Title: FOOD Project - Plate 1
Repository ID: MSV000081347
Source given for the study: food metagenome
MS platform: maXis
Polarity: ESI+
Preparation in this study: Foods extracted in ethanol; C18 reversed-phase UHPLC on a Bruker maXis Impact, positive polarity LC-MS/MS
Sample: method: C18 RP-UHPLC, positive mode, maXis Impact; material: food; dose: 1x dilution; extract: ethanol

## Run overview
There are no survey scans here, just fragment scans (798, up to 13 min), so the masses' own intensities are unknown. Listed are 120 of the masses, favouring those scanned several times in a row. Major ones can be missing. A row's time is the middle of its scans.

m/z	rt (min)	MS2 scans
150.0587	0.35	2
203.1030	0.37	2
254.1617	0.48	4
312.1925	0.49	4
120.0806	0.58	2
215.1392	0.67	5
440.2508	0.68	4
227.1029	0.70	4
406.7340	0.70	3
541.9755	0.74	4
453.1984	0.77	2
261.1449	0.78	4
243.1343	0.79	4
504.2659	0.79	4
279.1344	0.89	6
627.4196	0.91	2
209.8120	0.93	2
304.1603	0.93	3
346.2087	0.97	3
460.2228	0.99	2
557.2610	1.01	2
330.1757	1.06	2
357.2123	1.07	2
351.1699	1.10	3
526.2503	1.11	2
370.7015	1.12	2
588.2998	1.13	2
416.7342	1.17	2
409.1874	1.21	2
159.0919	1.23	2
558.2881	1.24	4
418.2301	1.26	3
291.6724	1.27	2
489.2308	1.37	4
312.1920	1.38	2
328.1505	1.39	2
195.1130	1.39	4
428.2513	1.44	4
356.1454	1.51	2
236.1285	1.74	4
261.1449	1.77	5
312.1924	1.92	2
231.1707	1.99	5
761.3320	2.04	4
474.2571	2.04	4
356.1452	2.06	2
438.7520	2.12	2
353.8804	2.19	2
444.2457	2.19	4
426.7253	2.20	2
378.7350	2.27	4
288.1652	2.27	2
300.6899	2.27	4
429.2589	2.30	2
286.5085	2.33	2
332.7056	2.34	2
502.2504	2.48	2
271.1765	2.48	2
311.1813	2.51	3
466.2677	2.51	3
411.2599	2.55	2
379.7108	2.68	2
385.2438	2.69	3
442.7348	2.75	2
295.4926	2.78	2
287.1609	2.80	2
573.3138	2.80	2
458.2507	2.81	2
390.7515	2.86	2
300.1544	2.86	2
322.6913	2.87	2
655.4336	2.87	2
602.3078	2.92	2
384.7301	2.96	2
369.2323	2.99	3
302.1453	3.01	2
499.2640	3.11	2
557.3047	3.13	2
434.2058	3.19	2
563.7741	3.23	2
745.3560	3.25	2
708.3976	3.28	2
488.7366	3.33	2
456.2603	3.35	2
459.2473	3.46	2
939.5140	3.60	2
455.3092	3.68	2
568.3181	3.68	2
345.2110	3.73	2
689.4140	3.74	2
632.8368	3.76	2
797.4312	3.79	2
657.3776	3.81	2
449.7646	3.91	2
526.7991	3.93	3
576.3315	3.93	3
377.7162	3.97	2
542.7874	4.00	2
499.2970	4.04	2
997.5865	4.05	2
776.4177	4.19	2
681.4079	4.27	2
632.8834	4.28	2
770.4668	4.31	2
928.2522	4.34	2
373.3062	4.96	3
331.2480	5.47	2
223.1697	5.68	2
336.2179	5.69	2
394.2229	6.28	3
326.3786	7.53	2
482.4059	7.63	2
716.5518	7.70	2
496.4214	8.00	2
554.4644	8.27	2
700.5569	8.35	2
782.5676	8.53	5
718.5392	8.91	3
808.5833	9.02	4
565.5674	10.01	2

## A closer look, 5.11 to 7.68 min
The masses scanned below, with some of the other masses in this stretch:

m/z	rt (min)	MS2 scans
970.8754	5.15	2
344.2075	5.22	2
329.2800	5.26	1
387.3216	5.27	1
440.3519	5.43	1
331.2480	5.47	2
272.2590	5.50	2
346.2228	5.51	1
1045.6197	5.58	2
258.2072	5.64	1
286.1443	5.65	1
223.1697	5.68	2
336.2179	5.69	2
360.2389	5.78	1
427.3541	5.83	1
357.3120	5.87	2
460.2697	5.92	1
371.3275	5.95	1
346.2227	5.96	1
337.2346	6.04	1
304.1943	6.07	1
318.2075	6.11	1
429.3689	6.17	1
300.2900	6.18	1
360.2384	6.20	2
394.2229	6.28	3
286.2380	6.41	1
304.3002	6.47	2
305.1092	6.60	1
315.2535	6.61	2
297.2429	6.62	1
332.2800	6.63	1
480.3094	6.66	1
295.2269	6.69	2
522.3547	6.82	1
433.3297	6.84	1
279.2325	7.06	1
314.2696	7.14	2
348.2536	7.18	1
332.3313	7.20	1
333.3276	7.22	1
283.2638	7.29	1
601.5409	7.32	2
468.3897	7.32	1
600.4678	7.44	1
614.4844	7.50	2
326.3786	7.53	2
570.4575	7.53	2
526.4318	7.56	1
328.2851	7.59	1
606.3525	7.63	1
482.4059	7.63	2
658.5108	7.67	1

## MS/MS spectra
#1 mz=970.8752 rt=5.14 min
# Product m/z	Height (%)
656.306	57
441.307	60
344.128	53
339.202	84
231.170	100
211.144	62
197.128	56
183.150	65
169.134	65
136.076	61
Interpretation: Low-mass fragments fit 169.134 C9H17N2O+, 136.076 C8H10NO+. Commonly read as 136.076 (tyrosine immonium), though other structures fit. No formula scored well. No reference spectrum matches.

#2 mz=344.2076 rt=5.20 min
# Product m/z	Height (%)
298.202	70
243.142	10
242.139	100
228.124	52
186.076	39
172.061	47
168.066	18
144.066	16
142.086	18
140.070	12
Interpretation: C17H30NO6+; most likely C17H29NO6 as [M+H]+. No structure assigned. Confidence 0.91. Class: Carboxylic acids and derivatives.
Annotated peaks: m/z 298.202 C16H28NO4+; m/z 242.139 C12H20NO4+; m/z 228.124 C11H18NO4+; m/z 186.076 C8H12NO4+; m/z 172.061 C7H10NO4+; m/z 168.066 C8H10NO3+; m/z 144.066 C6H10NO3+; m/z 142.086 C7H12NO2+; m/z 140.070 C7H10NO2+
Structure candidates for C17H29NO6 [M+H]+, most likely first: CC(C)COC(=O)CC(C(=O)OCC(C)C)N1CCCC1C(=O)O (in silico), p=5%; CCCCOC(=O)CC(C(=O)OCCCC)N1CCCC1C(=O)O (in silico), p=5%; something else, p=90%

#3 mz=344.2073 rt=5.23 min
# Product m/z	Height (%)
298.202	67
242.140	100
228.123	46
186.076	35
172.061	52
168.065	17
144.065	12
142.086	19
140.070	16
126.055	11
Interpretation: C17H30NO6+; most likely C17H29NO6 as [M+H]+. No structure assigned. Confidence 0.91. Class: Carboxylic acids and derivatives.
Annotated peaks: m/z 298.202 C16H28NO4+; m/z 242.140 C12H20NO4+; m/z 228.123 C11H18NO4+; m/z 186.076 C8H12NO4+; m/z 172.061 C7H10NO4+; m/z 168.065 C8H10NO3+; m/z 144.065 C6H10NO3+; m/z 142.086 C7H12NO2+; m/z 140.070 C7H10NO2+; m/z 126.055 C6H8NO2+
Structure candidates for C17H29NO6 [M+H]+, most likely first: CC(C)COC(=O)CC(C(=O)OCC(C)C)N1CCCC1C(=O)O (in silico), p=5%; CCCCOC(=O)CC(C(=O)OCCCC)N1CCCC1C(=O)O (in silico), p=5%; something else, p=90%

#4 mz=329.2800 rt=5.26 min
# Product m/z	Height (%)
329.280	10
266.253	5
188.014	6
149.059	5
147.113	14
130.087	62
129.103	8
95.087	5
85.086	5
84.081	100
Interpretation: Tentatively Lauroyl Lysine, CCCCCCCCCCCC(=O)NCCCCC(N)C(=O)O or a related isomer (C18H36N2O3, [M+H]+). Confidence 0.63. Class: Carboxylic acids and derivatives.
Annotated peaks: m/z 329.280 precursor; m/z 147.113 C6H15N2O2+; m/z 130.087 C6H12NO2+; m/z 129.103 C6H13N2O+; m/z 84.081 C5H10N+

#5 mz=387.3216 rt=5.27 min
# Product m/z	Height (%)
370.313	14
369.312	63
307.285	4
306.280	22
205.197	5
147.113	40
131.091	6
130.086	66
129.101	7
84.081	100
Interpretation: C21H43N2O4+; most likely C21H42N2O4 as [M+H]+. No structure assigned. Confidence 0.95. Class: Carboxylic acids and derivatives.
Annotated peaks: m/z 369.312 C21H41N2O3+; m/z 306.280 C20H36NO+; m/z 147.113 C6H15N2O2+; m/z 130.086 C6H12NO2+; m/z 84.081 C5H10N+

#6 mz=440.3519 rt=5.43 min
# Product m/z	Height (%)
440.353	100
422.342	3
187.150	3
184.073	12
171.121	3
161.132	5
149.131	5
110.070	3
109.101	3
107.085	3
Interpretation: Neutral losses: H2O to 422.342. Low-mass fragments fit 161.132 C12H17+, 109.101 C8H13+. No formula scored well. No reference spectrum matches.

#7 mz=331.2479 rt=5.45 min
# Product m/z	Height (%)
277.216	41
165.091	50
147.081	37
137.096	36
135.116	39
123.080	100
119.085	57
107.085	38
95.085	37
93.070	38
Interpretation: C18H35O5+; most likely C18H34O5 as [M+H]+. No structure assigned. Confidence 0.83.
Annotated peaks: m/z 277.216 C18H29O2+; m/z 165.091 C10H13O2+; m/z 147.081 C10H11O+; m/z 137.096 C9H13O+; m/z 135.116 C10H15+; m/z 123.080 C8H11O+; m/z 119.085 C9H11+; m/z 107.085 C8H11+; m/z 95.085 C7H11+; m/z 93.070 C7H9+

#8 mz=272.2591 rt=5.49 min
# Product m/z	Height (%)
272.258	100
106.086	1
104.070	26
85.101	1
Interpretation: Ion formula C16H34NO2+; adduct and structure open. Confidence 1.00.
Annotated peaks: m/z 272.258 precursor; m/z 106.086 C4H12NO2+; m/z 104.070 C4H10NO2+; m/z 85.101 C6H13+
Structure candidates for C16H33NO2 [M+H]+, most likely first: 2-(Dodecyldimethylammonio)acetate, CCCCCCCCCCCC[N+](C)(C)CC(=O)[O-], p=44%; something else, p=56%

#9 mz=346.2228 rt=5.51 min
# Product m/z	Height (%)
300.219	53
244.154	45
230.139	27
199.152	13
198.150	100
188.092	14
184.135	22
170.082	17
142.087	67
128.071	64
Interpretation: C17H32NO6+; most likely C17H31NO6 as [M+H]+. No structure assigned. Confidence 0.81. Class: Carboxylic acids and derivatives.
Annotated peaks: m/z 244.154 C12H22NO4+; m/z 230.139 C11H20NO4+; m/z 198.150 C11H20NO2+; m/z 188.092 C8H14NO4+; m/z 170.082 C8H12NO3+; m/z 142.087 C7H12NO2+; m/z 128.071 C6H10NO2+

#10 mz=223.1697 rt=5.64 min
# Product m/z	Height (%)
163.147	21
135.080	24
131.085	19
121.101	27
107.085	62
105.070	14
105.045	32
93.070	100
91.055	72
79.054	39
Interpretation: C14H23O2+; most likely C14H22O2 as [M+H]+. No structure assigned. Confidence 0.85.
Annotated peaks: m/z 163.147 C12H19+; m/z 135.080 C9H11O+; m/z 121.101 C9H13+; m/z 107.085 C8H11+; m/z 105.070 C8H9+; m/z 93.070 C7H9+; m/z 91.055 C7H7+; m/z 79.054 C6H7+

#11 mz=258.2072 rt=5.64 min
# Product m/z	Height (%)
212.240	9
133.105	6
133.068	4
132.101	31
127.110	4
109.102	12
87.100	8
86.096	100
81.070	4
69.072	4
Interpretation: C14H28NO3+; most likely C14H27NO3 as [M+H]+. No structure assigned. Confidence 0.94. Class: Carboxylic acids and derivatives.
Annotated peaks: m/z 132.101 C6H14NO2+; m/z 109.102 C8H13+; m/z 86.096 C5H12N+; m/z 81.070 C6H9+

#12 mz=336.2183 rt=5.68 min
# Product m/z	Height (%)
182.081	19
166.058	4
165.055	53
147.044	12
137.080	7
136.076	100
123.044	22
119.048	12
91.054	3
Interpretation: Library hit: C10:0 N-Acyl Tyrosine; C19H29NO4; [M+H]+; CCCCCCCCCC(=O)NC(Cc1ccc(O)cc1)C(=O)O. Belongs to Organic acids and derivatives / Carboxylic acids and derivatives.
Annotated peaks: m/z 182.081 C9H12NO3+; m/z 165.055 C9H9O3+; m/z 147.044 C9H7O2+; m/z 136.076 C8H10NO+ tyrosine immonium; m/z 123.044 C7H7O2+; m/z 119.048 C8H7O+; m/z 91.054 C7H7+ benzyl/tropylium

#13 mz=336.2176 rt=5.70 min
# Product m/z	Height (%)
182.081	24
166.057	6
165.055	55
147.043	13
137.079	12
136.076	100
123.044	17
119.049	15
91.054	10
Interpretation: C19H29NO4, seen as [M+H]+. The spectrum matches C10:0 N-Acyl Tyrosine, Oc1ccc(CC(NC(=O)CCCCCCCCC)C(=O)O)cc1 (MSI level 2). Belongs to Organic acids and derivatives > Carboxylic acids and derivatives.
Annotated peaks: m/z 182.081 C9H12NO3+; m/z 165.055 C9H9O3+; m/z 136.076 C8H10NO+ tyrosine immonium; m/z 123.044 C7H7O2+; m/z 119.049 C8H7O+; m/z 91.054 C7H7+ benzyl/tropylium

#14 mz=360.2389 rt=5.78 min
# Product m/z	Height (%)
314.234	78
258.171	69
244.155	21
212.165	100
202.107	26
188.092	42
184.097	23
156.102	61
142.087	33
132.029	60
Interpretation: C18H34NO6+; most likely C18H33NO6 as [M+H]+. No structure assigned. Confidence 0.99. Class: Carboxylic acids and derivatives.
Annotated peaks: m/z 258.171 C13H24NO4+; m/z 244.155 C12H22NO4+; m/z 212.165 C12H22NO2+; m/z 202.107 C9H16NO4+; m/z 188.092 C8H14NO4+; m/z 184.097 C9H14NO3+; m/z 156.102 C8H14NO2+; m/z 142.087 C7H12NO2+; m/z 132.029 C4H6NO4+

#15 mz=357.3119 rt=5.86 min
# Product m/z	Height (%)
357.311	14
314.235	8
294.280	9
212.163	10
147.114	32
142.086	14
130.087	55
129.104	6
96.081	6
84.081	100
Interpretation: C20H41N2O3+; most likely C20H40N2O3 as [M+H]+. No structure assigned. Confidence 0.96. Class: Carboxylic acids and derivatives.
Annotated peaks: m/z 357.311 precursor; m/z 294.280 C19H36NO+; m/z 142.086 C7H12NO2+; m/z 130.087 C6H12NO2+; m/z 96.081 C6H10N+; m/z 84.081 C5H10N+
Structure candidates for C20H40N2O3 [M+H]+, most likely first: N6-myristoyl lysine, CCCCCCCCCCCCCC(=O)NCCCCC(N)C(=O)O, p=13%; Lys-C14:0, CCCCCCCCCCCCCC(=O)NC(CCCCN)C(=O)O, p=13%; something else, p=74%

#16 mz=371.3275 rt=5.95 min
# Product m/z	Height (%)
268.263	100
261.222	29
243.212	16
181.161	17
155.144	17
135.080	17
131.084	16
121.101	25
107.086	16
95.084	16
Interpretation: Low-mass fragments fit 121.101 C9H13+, 107.086 C8H11+. Tentative formulas, best first: C21H43N2O3+, score 0.27. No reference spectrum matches.

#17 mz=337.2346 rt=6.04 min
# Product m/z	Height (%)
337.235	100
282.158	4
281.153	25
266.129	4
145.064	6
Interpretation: Ion formula probably C18H34NaO4+. Another ion of the same compound would help confirm this.

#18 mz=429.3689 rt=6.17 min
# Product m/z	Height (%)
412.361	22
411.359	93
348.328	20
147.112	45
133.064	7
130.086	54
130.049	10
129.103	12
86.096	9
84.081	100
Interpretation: Tentatively 6-amino-2-(12-hydroxyoctadecanoylamino)hexanoic acid, CCCCCCC(O)CCCCCCCCCCC(=O)NC(CCCCN)C(=O)O or a related isomer (C24H48N2O4, [M+H]+). Confidence 0.52. Class: Carboxylic acids and derivatives.
Annotated peaks: m/z 411.359 C24H47N2O3+; m/z 147.112 C6H15N2O2+; m/z 133.064 C9H9O+; m/z 130.086 C6H12NO2+; m/z 129.103 C6H13N2O+; m/z 86.096 C5H12N+; m/z 84.081 C5H10N+
Structure candidates for C24H48N2O4 [M+H]+, most likely first: 6-amino-2-(12-hydroxyoctadecanoylamino)hexanoic acid, CCCCCCC(O)CCCCCCCCCCC(=O)NC(CCCCN)C(=O)O, p=26%; CCCCCCC(O)CCCCCCCCCCC(=O)NCCCCC(N)C(=O)O (in silico), p=3%; something else, p=71%

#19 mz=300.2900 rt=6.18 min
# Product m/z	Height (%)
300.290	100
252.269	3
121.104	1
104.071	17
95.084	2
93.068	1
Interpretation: C18H38NO2+; most likely C18H37NO2 as [M+H]+. No structure assigned. Confidence 0.86.
Annotated peaks: m/z 300.290 precursor; m/z 252.269 C17H34N+; m/z 104.071 C4H10NO2+

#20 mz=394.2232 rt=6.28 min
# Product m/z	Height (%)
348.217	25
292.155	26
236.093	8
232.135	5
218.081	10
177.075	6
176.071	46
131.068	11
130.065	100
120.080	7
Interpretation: Reads as metal adduct ion. Confidence 0.64.

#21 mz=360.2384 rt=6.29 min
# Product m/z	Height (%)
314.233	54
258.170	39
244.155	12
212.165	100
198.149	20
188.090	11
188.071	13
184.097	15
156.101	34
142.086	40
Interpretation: C18H34NO6+; most likely C18H33NO6 as [M+H]+. No structure assigned. Confidence 0.98. Class: Carboxylic acids and derivatives.
Annotated peaks: m/z 314.233 C17H32NO4+; m/z 258.170 C13H24NO4+; m/z 244.155 C12H22NO4+; m/z 212.165 C12H22NO2+; m/z 198.149 C11H20NO2+; m/z 188.071 C11H10NO2+; m/z 184.097 C9H14NO3+; m/z 156.101 C8H14NO2+; m/z 142.086 C7H12NO2+

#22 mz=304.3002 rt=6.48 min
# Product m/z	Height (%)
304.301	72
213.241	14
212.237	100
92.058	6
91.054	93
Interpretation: Ion formula C21H38N+; adduct and structure open. Confidence 1.00. Class: Benzene and substituted derivatives.
Annotated peaks: m/z 304.301 precursor; m/z 212.237 C14H30N+; m/z 91.054 C7H7+

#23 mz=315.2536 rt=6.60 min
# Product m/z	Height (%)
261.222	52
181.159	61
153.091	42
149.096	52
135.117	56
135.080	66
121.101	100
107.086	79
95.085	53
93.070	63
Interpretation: C18H34O4, [M+H]+: 8-hydroxy-8-(3-octyloxiran-2-yl)octanoic acid or an isomer (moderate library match). CCCCCCCCC1OC1C(O)CCCCCCC(=O)O In shorthand, FA 18:1;O2. (Organic acids and derivatives / Hydroxy acids and derivatives).
Annotated peaks: m/z 261.222 C18H29O+; m/z 181.159 C12H21O+; m/z 153.091 C9H13O2+; m/z 149.096 C10H13O+; m/z 135.117 C10H15+; m/z 121.101 C9H13+; m/z 107.086 C8H11+; m/z 95.085 C7H11+; m/z 93.070 C7H9+

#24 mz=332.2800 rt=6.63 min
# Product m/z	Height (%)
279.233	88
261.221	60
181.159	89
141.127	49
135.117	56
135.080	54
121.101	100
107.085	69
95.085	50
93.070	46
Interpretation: Appears at about the same time as scan 23, and the two masses fit one molecule, C18H34O4, as [M+H]+ there and [M+NH4]+ here. The ion is then C18H38NO4+.
Annotated peaks: m/z 279.233 C18H31O2+; m/z 261.221 C18H29O+; m/z 181.159 C12H21O+; m/z 141.127 C9H17O+; m/z 135.117 C10H15+; m/z 135.080 C9H11O+; m/z 121.101 C9H13+; m/z 107.085 C8H11+; m/z 95.085 C7H11+; m/z 93.070 C7H9+

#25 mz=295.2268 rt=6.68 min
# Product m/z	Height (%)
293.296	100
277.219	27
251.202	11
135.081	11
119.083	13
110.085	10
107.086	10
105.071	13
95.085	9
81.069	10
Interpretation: Ion formula C18H31O3+; adduct and structure open. This scan alone may not settle the call. Much of the strong signal is not assigned to this ion.

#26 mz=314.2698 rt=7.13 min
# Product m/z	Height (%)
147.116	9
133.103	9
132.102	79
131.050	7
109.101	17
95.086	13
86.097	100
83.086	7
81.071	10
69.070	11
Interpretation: C18H36NO3+; most likely C18H35NO3 as [M+H]+. No structure assigned. Confidence 0.94. Class: Carboxylic acids and derivatives.
Annotated peaks: m/z 147.116 C11H15+; m/z 132.102 C6H14NO2+; m/z 109.101 C8H13+; m/z 95.086 C7H11+; m/z 86.097 C5H12N+; m/z 83.086 C6H11+; m/z 81.071 C6H9+; m/z 69.070 C5H9+

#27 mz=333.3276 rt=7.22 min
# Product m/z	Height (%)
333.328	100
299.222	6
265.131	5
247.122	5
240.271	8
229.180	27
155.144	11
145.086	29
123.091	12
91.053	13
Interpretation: Low-mass fragments fit 123.091 C7H11N2+. No formula scored well. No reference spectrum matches.

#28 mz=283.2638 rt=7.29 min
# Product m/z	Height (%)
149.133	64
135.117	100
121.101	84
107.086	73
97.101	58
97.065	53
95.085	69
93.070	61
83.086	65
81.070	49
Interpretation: Ion formula C18H35O2+; adduct and structure open. Confidence 1.00. Class: Fatty Acyls.
Annotated peaks: m/z 149.133 C11H17+; m/z 135.117 C10H15+; m/z 121.101 C9H13+; m/z 107.086 C8H11+; m/z 97.101 C7H13+; m/z 97.065 C6H9O+; m/z 95.085 C7H11+; m/z 93.070 C7H9+; m/z 83.086 C6H11+; m/z 81.070 C6H9+

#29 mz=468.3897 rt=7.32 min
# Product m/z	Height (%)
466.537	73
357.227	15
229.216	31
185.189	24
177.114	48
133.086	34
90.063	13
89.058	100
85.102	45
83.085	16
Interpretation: C24H54NO7+; most likely C24H50O7 as [M+NH4]+. No structure assigned.

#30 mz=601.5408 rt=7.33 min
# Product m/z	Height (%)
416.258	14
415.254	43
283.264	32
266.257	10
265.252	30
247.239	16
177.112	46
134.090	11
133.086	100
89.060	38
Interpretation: Ion formula C36H73O6+; adduct and structure open. Confidence 0.97.
Annotated peaks: m/z 283.264 C18H35O2+

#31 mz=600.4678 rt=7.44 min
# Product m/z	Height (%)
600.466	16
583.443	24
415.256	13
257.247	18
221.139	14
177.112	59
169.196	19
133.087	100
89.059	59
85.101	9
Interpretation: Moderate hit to Polidocanol, CCCCCCCCCCCCOCCOCCOCCOCCOCCOCCOCCOCCOCCO; C30H62O10 as [M+NH4]+. The formula is firmer than the structure. The spectrum does not place double bonds or branches. Class: Organic oxygen compounds > Organooxygen compounds.
Annotated peaks: m/z 600.466 precursor; m/z 583.443 C30H63O10+; m/z 257.247 C16H33O2+; m/z 221.139 C10H21O5+; m/z 177.112 C8H17O4+; m/z 169.196 C12H25+; m/z 133.087 C6H13O3+; m/z 89.059 C4H9O2+; m/z 85.101 C6H13+

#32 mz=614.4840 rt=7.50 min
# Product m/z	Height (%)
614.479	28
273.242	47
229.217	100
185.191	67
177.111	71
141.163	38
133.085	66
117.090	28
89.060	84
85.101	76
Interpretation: C31H68NO10+; most likely C31H64O10 as [M+NH4]+. No structure assigned. Confidence 0.95. Class: Organooxygen compounds.
Annotated peaks: m/z 614.479 precursor; m/z 273.242 C16H33O3+; m/z 229.217 C14H29O2+; m/z 177.111 C8H17O4+; m/z 141.163 C10H21+; m/z 133.085 C6H13O3+; m/z 117.090 C6H13O2+; m/z 89.060 C4H9O2+; m/z 85.101 C6H13+
Structure candidates for C31H64O10 [M+NH4]+, most likely first: CCCCCCCCCCOCCOCCOCCOCCOCCOCCOCCOCCOCCOC(C)C, p=18%; something else, p=82%

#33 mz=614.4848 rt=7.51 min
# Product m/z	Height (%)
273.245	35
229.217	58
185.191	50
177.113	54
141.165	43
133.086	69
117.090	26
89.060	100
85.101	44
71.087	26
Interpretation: Ion formula C31H68NO10+; adduct and structure open. Confidence 1.00. Class: Organooxygen compounds.
Annotated peaks: m/z 273.245 C19H31N+•; m/z 229.217 C14H29O2+; m/z 185.191 C12H25O+; m/z 177.113 C8H17O4+; m/z 141.165 C10H21+; m/z 133.086 C6H13O3+; m/z 117.090 C6H13O2+; m/z 89.060 C4H9O2+; m/z 85.101 C6H13+

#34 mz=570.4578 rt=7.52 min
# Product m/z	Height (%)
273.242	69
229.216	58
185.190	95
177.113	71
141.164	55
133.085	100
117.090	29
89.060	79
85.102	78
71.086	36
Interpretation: C29H64NO9+; most likely C29H60O9 as [M+NH4]+. No structure assigned. Confidence 0.95. Class: Organooxygen compounds.
Annotated peaks: m/z 273.242 C16H33O3+; m/z 229.216 C14H29O2+; m/z 185.190 C12H25O+; m/z 177.113 C8H17O4+; m/z 141.164 C10H21+; m/z 133.085 C6H13O3+; m/z 117.090 C6H13O2+; m/z 89.060 C4H9O2+; m/z 85.102 C6H13+; m/z 71.086 C5H11+

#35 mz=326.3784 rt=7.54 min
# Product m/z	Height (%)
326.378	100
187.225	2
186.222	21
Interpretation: Didecyl-dimethylammonium, CCCCCCCCCC[N+](C)(C)CCCCCCCCCC or a close isomer (C22H48N, [M]+). Confidence 0.96. Class: Organonitrogen compounds.
Annotated peaks: m/z 326.378 precursor; m/z 186.222 C12H28N+

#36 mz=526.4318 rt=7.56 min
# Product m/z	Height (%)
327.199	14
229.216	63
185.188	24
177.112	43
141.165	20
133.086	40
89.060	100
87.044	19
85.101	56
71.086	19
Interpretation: Ion formula probably C27H60NO8+. The call may need more than this one scan. Confidence 0.76.
Annotated peaks: m/z 229.216 C14H29O2+; m/z 141.165 C10H21+; m/z 87.044 C4H7O2+; m/z 85.101 C6H13+; m/z 71.086 C5H11+
Structure candidates for C27H56O8 [M+NH4]+, most likely first: CCCCCCCCCCCCCOCCOCCOCCOCCOCCOCCOCCO, p=13%; CC(C)CCCCCCCCCCOCCOCCOCCOCCOCCOCCOCCO, p=10%; something else, p=77%

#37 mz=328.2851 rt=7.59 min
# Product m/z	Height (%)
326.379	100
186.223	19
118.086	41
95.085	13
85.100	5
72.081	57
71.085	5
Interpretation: C19H38NO3+; most likely C19H37NO3 as [M+H]+. No structure assigned.

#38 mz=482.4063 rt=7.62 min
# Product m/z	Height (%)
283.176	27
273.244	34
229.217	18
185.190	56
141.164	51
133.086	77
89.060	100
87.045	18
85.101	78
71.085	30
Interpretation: C25H56NO7+; most likely C25H52O7 as [M+NH4]+. No structure assigned. Confidence 0.98. Class: Organooxygen compounds.
Annotated peaks: m/z 283.176 C12H27O7+; m/z 185.190 C12H25O+; m/z 141.164 C10H21+; m/z 85.101 C6H13+; m/z 71.085 C5H11+
Structure candidates for C25H52O7 [M+NH4]+, most likely first: CCCCCCCCCCOCCOCCOCCOCCOCCOCCOC(C)C, p=45%; CCCCCCCCCCCCCOCCOCCOCCOCCOCCOCCO, p=10%; CCCCCCCCCCOCCOCCOCCOCCOCCOCCOCCC (in silico), p=4%; something else, p=41%

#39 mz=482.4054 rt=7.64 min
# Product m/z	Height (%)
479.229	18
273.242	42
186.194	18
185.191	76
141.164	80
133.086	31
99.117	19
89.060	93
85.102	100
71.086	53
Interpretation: C25H56NO7+; most likely C25H52O7 as [M+NH4]+. No structure assigned. Confidence 0.97. Class: Organooxygen compounds.
Annotated peaks: m/z 141.164 C10H21+; m/z 99.117 C7H15+; m/z 85.102 C6H13+; m/z 71.086 C5H11+
Structure candidates for C25H52O7 [M+NH4]+, most likely first: CCCCCCCCCCOCCOCCOCCOCCOCCOCCOC(C)C, p=45%; CCCCCCCCCCCCCOCCOCCOCCOCCOCCOCCO, p=10%; CCCCCCCCCCOCCOCCOCCOCCOCCOCCOCCC (in silico), p=4%; something else, p=41%

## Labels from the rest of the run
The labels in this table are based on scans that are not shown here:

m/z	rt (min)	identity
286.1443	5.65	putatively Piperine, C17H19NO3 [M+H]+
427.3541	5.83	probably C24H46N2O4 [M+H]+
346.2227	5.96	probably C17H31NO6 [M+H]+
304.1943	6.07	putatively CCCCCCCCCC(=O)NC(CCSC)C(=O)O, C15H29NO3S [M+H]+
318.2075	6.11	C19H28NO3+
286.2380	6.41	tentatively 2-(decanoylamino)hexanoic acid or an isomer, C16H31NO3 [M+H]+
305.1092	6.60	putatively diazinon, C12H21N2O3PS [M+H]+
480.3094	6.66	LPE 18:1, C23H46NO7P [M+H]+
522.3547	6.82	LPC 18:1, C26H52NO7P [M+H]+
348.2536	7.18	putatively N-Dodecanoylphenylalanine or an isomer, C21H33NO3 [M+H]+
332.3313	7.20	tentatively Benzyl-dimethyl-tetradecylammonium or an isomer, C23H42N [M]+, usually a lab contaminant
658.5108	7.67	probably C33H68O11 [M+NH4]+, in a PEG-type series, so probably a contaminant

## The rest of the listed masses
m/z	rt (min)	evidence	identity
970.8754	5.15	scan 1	unassigned
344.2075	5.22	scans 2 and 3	probably C17H29NO6 [M+H]+
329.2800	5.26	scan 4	tentatively Lauroyl Lysine or an isomer, C18H36N2O3 [M+H]+
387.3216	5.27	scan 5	probably C21H42N2O4 [M+H]+
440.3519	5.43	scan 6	unassigned
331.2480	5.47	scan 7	probably C18H34O5 [M+H]+
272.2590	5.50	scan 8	C16H34NO2+
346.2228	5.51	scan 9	probably C17H31NO6 [M+H]+
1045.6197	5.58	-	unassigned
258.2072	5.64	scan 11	probably C14H27NO3 [M+H]+
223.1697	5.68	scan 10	probably C14H22O2 [M+H]+
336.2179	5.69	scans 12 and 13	putatively C10:0 N-Acyl Tyrosine, C19H29NO4 [M+H]+
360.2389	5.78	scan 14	probably C18H33NO6 [M+H]+
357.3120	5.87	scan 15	probably C20H40N2O3 [M+H]+
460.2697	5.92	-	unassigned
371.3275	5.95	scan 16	unassigned
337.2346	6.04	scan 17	tentatively C18H34NaO4+
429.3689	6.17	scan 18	tentatively 6-amino-2-(12-hydroxyoctadecanoylamino)hexanoic acid or an isomer, C24H48N2O4 [M+H]+
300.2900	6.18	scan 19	probably C18H37NO2 [M+H]+
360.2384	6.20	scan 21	probably C18H33NO6 [M+H]+
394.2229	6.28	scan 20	probably a metal adduct ion
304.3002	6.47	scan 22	C21H38N+
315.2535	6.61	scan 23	tentatively 8-hydroxy-8-(3-octyloxiran-2-yl)octanoic acid or an isomer, C18H34O4 [M+H]+
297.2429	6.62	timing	probably [M+H-H2O]+ of the molecule that gives 315.2535 (C18H34O4)
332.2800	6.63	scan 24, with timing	probably [M+NH4]+ of the molecule that gives 315.2535 (C18H34O4)
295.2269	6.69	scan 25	probably C18H31O3+ (the spectrum may be mixed)
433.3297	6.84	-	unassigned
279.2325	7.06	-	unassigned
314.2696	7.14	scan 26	probably C18H35NO3 [M+H]+
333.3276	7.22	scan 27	unassigned
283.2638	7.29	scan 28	C18H35O2+
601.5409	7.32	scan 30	C36H73O6+
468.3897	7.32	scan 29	probably C24H50O7 [M+NH4]+
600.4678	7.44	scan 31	tentatively Polidocanol or an isomer, C30H62O10 [M+NH4]+, usually a lab contaminant
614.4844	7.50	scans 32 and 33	probably C31H64O10 [M+NH4]+, in a PEG-type series, so probably a contaminant
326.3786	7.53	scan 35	Didecyl-dimethylammonium or an isomer, C22H48N [M]+, usually a lab contaminant
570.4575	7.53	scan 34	probably C29H60O9 [M+NH4]+, in a PEG-type series, so probably a contaminant
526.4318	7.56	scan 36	tentatively C27H60NO8+, in a PEG-type series, so probably a contaminant
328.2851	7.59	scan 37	probably C19H37NO3 [M+H]+
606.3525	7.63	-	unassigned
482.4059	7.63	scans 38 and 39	probably C25H52O7 [M+NH4]+, in a PEG-type series, so probably a contaminant

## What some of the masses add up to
- At 6.61 min, 3 masses probably come from one molecule, tentatively 8-hydroxy-8-(3-octyloxiran-2-yl)octanoic acid or an isomer (C18H34O4): 315.2535 [M+H]+, 332.2800 [M+NH4]+ and 297.2429 [M+H-H2O]+.